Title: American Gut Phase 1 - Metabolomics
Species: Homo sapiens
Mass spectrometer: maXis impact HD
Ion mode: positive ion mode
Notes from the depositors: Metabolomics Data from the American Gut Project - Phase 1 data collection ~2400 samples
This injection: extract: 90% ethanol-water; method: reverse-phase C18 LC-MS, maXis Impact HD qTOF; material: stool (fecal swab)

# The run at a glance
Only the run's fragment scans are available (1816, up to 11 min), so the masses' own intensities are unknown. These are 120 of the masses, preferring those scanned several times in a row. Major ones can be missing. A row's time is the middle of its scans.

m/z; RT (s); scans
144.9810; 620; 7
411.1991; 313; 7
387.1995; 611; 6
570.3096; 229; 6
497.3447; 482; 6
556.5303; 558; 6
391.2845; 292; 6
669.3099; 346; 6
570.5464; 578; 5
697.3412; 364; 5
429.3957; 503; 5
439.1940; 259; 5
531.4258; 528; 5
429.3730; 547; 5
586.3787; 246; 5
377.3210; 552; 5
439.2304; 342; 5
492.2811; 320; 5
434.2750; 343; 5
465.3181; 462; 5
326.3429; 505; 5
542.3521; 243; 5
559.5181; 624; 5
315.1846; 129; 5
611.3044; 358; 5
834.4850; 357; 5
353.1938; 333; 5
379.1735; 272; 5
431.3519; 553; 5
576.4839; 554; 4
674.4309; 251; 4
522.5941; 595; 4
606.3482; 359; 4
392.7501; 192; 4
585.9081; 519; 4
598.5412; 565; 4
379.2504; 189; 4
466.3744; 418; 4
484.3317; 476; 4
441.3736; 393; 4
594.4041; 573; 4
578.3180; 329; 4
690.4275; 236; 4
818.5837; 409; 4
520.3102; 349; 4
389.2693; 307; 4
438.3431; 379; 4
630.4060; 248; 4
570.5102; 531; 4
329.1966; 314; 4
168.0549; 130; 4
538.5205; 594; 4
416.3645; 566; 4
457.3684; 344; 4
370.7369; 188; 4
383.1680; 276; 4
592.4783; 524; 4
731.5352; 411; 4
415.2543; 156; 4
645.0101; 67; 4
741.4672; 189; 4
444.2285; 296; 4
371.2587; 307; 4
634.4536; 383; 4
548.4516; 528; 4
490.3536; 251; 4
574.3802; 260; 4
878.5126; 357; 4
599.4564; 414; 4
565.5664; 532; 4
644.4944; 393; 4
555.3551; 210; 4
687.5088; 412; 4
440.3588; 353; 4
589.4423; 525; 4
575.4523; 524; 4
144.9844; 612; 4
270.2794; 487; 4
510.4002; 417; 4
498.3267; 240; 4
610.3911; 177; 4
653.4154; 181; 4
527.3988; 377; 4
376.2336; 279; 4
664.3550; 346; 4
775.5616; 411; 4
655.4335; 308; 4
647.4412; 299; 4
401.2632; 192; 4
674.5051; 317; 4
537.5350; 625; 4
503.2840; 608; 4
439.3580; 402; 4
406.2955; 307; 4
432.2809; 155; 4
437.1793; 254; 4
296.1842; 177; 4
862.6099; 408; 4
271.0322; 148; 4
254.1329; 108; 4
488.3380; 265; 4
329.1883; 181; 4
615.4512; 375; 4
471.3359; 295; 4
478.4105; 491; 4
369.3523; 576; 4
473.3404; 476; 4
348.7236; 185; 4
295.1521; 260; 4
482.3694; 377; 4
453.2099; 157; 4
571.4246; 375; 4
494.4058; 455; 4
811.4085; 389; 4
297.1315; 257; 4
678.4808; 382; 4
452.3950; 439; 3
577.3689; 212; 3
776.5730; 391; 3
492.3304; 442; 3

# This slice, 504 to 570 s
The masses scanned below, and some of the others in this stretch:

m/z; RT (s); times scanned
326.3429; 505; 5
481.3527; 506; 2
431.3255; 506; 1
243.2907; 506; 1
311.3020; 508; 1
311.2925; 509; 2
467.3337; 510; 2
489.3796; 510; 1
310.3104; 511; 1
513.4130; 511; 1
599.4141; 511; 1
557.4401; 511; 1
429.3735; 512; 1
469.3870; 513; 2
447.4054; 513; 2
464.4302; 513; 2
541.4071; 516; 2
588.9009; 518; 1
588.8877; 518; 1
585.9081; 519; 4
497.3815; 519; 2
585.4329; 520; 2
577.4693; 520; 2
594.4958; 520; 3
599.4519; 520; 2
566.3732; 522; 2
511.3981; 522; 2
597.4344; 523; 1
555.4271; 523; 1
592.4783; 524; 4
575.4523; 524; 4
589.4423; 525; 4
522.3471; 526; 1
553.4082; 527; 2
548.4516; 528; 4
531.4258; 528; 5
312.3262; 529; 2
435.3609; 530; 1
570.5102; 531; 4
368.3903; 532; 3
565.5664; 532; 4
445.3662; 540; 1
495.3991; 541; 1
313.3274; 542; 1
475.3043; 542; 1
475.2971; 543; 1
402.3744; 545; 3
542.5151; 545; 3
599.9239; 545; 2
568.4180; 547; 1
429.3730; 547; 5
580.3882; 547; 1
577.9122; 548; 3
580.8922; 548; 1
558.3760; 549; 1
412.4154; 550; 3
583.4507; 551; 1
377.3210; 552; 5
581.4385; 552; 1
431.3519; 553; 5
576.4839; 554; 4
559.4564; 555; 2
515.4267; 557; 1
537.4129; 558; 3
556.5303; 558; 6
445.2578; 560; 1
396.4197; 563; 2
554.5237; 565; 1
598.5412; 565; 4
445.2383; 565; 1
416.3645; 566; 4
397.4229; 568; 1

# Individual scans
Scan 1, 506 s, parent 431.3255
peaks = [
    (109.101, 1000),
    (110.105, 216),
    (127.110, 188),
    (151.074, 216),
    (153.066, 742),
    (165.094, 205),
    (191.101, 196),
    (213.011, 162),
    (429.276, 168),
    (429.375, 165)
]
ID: By mass alone: 109.101 C8H13+.

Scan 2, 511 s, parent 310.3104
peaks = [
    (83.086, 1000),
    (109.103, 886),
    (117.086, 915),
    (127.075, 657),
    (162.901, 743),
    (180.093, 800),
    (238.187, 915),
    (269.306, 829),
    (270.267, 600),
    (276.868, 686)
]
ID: Tentative composition C20H40NO+.

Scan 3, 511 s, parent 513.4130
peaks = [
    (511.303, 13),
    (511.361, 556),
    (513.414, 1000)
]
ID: Tentative composition C28H58NaO6+. Another ion of the same compound would help confirm this.

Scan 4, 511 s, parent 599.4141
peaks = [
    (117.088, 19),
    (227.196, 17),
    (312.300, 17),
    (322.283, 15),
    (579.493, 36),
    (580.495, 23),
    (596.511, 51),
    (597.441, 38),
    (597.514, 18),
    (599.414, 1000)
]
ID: Tentative composition C33H59O9+. This scan alone may not settle the call.

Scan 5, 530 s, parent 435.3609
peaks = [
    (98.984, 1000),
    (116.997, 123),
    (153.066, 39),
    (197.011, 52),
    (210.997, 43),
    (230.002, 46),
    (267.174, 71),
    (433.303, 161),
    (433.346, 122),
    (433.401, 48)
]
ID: Tentatively Tris(2-ethylhexyl)phosphate, CCCCC(CC)COP(=O)(OCC(CC)CCCC)OCC(CC)CCCC (C24H51O4P, [M+H]+). (p = 0.63). Likely class: Organic phosphoric acids and derivatives.
Peak formulas, by exact mass:
98.984 = H4O4P+
Ranked candidates for C24H51O4P [M+H]+:
Tris(2-ethylhexyl)phosphate, CCCCC(CC)COP(=O)(OCC(CC)CCCC)OCC(CC)CCCC, p=0.63
dodecyl dihexyl phosphate, CCCCCCCCCCCCOP(=O)(OCCCCCC)OCCCCCC, p=0.08
trioctyl phosphate, CCCCCCCCOP(=O)(OCCCCCCCC)OCCCCCCCC, p=0.06
didodecyl hydrogen phosphate, CCCCCCCCCCCCOP(=O)(O)OCCCCCCCCCCCC, p=0.03
not listed, p=0.20

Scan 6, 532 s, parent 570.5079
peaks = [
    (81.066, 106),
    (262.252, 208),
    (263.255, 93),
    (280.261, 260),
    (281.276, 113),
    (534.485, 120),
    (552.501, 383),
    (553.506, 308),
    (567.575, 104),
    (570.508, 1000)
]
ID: Tentative composition C34H68NO5+. (p = 0.82).
Peak formulas, by exact mass:
262.252 = C18H32N+
280.261 = C18H34NO+
534.485 = C34H64NO3+ (loss of 2 H2O)
552.501 = C34H66NO4+ (loss of H2O)
570.508 = C34H68NO5+ precursor

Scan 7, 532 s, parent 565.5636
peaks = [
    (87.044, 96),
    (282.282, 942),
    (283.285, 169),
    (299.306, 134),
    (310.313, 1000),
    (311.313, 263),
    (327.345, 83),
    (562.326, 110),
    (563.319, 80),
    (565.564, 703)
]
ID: Ion formula C36H73N2O2+; adduct and structure open. This scan alone may not settle the call.

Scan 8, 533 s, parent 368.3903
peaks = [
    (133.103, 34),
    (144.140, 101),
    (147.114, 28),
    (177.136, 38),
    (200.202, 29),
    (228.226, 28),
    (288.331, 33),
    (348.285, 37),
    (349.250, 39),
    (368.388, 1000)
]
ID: Ion formula C24H50NO+; adduct and structure open. This scan alone may not settle the call.

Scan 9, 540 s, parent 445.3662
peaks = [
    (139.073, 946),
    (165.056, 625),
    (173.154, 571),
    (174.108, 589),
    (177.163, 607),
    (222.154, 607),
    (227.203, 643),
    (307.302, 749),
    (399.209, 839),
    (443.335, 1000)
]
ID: Ion formula C29H49O3+; adduct and structure open. This scan alone may not settle the call.

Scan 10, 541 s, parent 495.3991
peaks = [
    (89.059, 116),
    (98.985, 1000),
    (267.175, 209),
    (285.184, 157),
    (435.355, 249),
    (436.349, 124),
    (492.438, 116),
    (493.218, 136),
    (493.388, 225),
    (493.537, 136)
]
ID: By mass alone: 89.059 C4H9O2+.

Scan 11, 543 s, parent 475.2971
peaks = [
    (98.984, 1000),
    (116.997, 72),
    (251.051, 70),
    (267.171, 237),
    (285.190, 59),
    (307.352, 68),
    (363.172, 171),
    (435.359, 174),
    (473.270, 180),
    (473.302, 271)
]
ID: Tentative composition C28H44O4P+. This scan alone may not settle the call. (p = 0.76).
Peak formulas, by exact mass:
98.984 = H4O4P+
267.171 = C12H28O4P+
363.172 = C20H28O4P+

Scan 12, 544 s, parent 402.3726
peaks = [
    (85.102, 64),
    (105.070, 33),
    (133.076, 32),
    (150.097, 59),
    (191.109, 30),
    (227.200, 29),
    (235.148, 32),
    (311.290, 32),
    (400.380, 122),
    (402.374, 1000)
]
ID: Tentative composition C27H48NO+. This scan alone may not settle the call.

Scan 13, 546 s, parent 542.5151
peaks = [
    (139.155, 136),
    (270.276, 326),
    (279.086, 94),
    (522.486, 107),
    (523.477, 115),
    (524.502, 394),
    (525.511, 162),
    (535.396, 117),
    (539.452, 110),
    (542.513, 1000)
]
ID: Tentative composition C33H68NO4+.

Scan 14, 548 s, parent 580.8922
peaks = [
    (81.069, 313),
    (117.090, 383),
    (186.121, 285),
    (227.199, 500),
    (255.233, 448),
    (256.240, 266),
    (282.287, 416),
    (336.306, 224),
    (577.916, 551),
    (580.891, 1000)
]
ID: By mass alone: 81.069 C6H9+.

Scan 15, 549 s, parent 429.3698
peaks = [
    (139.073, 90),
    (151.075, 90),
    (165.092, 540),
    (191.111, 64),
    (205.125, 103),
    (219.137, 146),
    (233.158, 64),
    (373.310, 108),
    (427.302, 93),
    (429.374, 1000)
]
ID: Ion formula C29H49O2+; adduct and structure open. This scan alone may not settle the call.

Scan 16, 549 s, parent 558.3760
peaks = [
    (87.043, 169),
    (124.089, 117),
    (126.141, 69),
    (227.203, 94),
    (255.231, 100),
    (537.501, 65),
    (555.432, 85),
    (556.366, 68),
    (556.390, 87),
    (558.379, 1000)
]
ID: By mass alone: 87.043 C4H7O2+.

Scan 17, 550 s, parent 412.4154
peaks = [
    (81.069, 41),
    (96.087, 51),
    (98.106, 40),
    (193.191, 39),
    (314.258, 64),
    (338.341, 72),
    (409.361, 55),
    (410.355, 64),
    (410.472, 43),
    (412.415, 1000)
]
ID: Tentative composition C26H54NO2+.

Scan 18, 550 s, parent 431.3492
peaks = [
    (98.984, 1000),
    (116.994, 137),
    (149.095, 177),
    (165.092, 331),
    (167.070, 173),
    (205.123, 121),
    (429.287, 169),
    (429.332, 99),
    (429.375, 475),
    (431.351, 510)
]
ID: Tentative composition C28H47O3+. This scan alone may not settle the call. Much of the strong signal is not assigned to this ion.

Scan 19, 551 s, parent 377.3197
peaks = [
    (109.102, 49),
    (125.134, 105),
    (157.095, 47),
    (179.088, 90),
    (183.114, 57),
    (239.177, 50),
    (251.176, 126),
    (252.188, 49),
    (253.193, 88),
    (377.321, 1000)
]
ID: Ion formula C28H41+; adduct and structure open. This scan alone may not settle the call.

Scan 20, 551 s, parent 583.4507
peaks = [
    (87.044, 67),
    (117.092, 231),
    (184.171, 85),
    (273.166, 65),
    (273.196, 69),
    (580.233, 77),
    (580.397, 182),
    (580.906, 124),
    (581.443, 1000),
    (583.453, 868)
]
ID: By mass alone: 87.044 C4H7O2+.

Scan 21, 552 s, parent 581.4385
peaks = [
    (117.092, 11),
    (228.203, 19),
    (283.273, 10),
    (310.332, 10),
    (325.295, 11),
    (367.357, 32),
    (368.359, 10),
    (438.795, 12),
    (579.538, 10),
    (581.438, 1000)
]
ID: Tentative composition C32H62NaO7+. Another ion of the same compound would help confirm this.

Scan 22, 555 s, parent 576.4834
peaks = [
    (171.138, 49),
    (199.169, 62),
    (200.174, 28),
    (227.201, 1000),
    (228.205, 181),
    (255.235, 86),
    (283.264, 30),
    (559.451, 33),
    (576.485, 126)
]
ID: Tentative composition C32H66NO7+. Another ion of the same compound would help confirm this. (p = 0.89).
Peak formulas, by exact mass:
171.138 = C10H19O2+
199.169 = C12H23O2+
227.201 = C14H27O2+
576.485 = C32H66NO7+ precursor

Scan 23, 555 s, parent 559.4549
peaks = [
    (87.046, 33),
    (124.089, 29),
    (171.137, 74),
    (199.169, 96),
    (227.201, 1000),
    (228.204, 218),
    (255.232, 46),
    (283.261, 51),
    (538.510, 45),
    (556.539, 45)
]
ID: Tentatively CCCCCCCCCCCC(=O)OCCOCCOCCOCCOC(=O)CCCCCCCCCCC or a related isomer (C32H62O7, [M+H]+). (p = 0.66).
Peak formulas, by exact mass:
171.137 = C10H19O2+
199.169 = C12H23O2+
227.201 = C14H27O2+
255.232 = C16H31O2+
283.261 = C18H35O2+

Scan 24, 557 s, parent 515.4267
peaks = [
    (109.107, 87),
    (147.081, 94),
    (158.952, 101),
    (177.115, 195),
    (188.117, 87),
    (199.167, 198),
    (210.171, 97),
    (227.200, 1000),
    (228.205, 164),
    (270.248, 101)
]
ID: Ion C30H59O6+, likely [M+H]+ of C30H58O6; structure open. This scan alone may not settle the call. (p = 0.87).
Peak formulas, by exact mass:
147.081 = C10H11O+
227.200 = C14H27O2+
Ranked candidates for C30H58O6 [M+H]+:
2-[2-(2-dodecanoyloxyethoxy)ethoxy]ethyl dodecanoate, CCCCCCCCCCCC(=O)OCCOCCOCCOC(=O)CCCCCCCCCCC, p=0.36
not listed, p=0.64

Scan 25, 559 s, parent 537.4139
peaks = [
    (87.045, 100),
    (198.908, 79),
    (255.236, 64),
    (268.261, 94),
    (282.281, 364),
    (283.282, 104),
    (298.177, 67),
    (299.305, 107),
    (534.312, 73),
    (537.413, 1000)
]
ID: Comes out with scan 24, and the two masses fit one molecule, C30H58O6, as [M+H]+ there and [M+Na]+ here. The ion is then C30H58NaO6+.

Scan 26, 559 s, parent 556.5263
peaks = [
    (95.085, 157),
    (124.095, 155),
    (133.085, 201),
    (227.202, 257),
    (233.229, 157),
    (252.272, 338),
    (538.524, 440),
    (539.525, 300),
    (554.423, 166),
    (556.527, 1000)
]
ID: Ion formula C34H70NO4+; adduct and structure open. This scan alone may not settle the call.

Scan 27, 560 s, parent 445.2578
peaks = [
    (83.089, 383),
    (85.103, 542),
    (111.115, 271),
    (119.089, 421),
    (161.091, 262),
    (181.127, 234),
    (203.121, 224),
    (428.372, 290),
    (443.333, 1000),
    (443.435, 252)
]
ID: By mass alone: 161.091 C6H13N2O3+.

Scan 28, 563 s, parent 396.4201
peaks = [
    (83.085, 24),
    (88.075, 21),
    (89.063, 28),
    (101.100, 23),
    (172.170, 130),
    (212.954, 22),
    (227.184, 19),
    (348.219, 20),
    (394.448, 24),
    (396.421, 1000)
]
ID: Ion C26H54NO+, likely [M+H]+ of C26H53NO; structure open.

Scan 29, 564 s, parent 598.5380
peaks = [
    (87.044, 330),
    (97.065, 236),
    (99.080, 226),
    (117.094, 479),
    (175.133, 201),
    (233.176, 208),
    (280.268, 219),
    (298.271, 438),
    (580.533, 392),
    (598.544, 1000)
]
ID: Ion formula C36H72NO5+; adduct and structure open. This scan alone may not settle the call.

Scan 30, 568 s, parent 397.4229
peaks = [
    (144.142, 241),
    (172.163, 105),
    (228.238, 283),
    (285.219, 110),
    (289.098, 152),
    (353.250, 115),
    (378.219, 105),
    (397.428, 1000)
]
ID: Tentative composition C26H54NO+. What was isolated is the M+1 isotope of that ion.

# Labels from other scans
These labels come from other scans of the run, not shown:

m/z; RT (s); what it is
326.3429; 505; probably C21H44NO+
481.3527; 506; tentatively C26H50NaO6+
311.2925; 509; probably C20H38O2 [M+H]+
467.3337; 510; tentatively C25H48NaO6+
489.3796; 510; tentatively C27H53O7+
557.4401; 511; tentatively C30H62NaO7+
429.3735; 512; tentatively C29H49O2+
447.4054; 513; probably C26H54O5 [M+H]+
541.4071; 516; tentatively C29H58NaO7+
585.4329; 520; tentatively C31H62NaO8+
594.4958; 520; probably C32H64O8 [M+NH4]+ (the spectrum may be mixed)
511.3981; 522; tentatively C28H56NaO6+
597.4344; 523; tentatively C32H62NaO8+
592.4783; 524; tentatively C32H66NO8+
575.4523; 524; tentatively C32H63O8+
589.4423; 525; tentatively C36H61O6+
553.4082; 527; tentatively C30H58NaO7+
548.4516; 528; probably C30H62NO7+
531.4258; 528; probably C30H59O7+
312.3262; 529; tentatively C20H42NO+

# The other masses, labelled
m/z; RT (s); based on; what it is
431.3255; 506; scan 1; no label
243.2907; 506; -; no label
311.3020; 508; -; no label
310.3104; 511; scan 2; tentatively C20H40NO+
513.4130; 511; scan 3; tentatively C28H58NaO6+
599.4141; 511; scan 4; tentatively C33H59O9+
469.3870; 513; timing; probably [M+Na]+ of the molecule that gives 447.4054 (C26H54O5)
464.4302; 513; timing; probably [M+NH4]+ of the molecule that gives 447.4054 (C26H54O5)
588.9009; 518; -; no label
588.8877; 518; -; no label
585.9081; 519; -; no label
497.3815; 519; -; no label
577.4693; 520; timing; probably [M+H]+ of the molecule that gives 594.4958 (C32H64O8)
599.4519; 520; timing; probably [M+Na]+ of the molecule that gives 594.4958 (C32H64O8)
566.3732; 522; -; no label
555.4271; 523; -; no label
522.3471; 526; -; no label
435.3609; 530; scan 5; tentatively Tris(2-ethylhexyl)phosphate, C24H51O4P [M+H]+, usually a lab contaminant
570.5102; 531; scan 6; tentatively C34H68NO5+
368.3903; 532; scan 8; probably C24H50NO+
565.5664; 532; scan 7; probably C36H73N2O2+
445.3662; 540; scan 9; probably C29H49O3+
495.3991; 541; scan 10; no label
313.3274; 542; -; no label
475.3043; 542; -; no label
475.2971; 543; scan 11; tentatively C28H44O4P+
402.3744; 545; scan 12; tentatively C27H48NO+
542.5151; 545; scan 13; tentatively C33H68NO4+
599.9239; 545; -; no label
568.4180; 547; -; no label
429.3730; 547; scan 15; probably C29H49O2+
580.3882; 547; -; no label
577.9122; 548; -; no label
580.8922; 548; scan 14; no label
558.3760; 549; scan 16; no label
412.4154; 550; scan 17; tentatively C26H54NO2+
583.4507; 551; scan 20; no label
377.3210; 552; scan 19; probably C28H41+
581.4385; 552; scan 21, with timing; probably [M+Na]+ of the molecule that gives 559.4564 (C32H62O7), usually a lab contaminant
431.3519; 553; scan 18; tentatively C28H47O3+ (the spectrum may be mixed)
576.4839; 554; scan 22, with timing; probably [M+NH4]+ of the molecule that gives 559.4564 (C32H62O7), usually a lab contaminant
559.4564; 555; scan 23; tentatively CCCCCCCCCCCC(=O)OCCOCCOCCOCCOC(=O)CCCCCCCCCCC or an isomer, C32H62O7 [M+H]+, usually a lab contaminant
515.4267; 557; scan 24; probably C30H58O6 [M+H]+
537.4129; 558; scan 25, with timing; probably [M+Na]+ of the molecule that gives 515.4267 (C30H58O6)
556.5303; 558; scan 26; probably C34H70NO4+
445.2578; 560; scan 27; no label
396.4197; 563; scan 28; probably C26H53NO [M+H]+
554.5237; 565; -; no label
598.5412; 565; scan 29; probably C36H72NO5+
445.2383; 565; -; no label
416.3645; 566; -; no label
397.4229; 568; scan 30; perhaps an isotope peak of C26H54NO+

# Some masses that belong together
- At 513 s, 3 masses probably come from one molecule, C26H54O5: 447.4054 [M+H]+, 469.3870 [M+Na]+ and 464.4302 [M+NH4]+.
- At 520 s, 3 masses probably come from one molecule, C32H64O8: 594.4958 [M+NH4]+, 577.4693 [M+H]+ and 599.4519 [M+Na]+.
- At 555 s, 3 masses probably come from one molecule, tentatively CCCCCCCCCCCC(=O)OCCOCCOCCOCCOC(=O)CCCCCCCCCCC or an isomer (C32H62O7), usually a lab contaminant: 559.4564 [M+H]+, 581.4385 [M+Na]+ and 576.4839 [M+NH4]+.
- At 557 s, 2 masses probably come from one molecule, C30H58O6: 515.4267 [M+H]+ and 537.4129 [M+Na]+.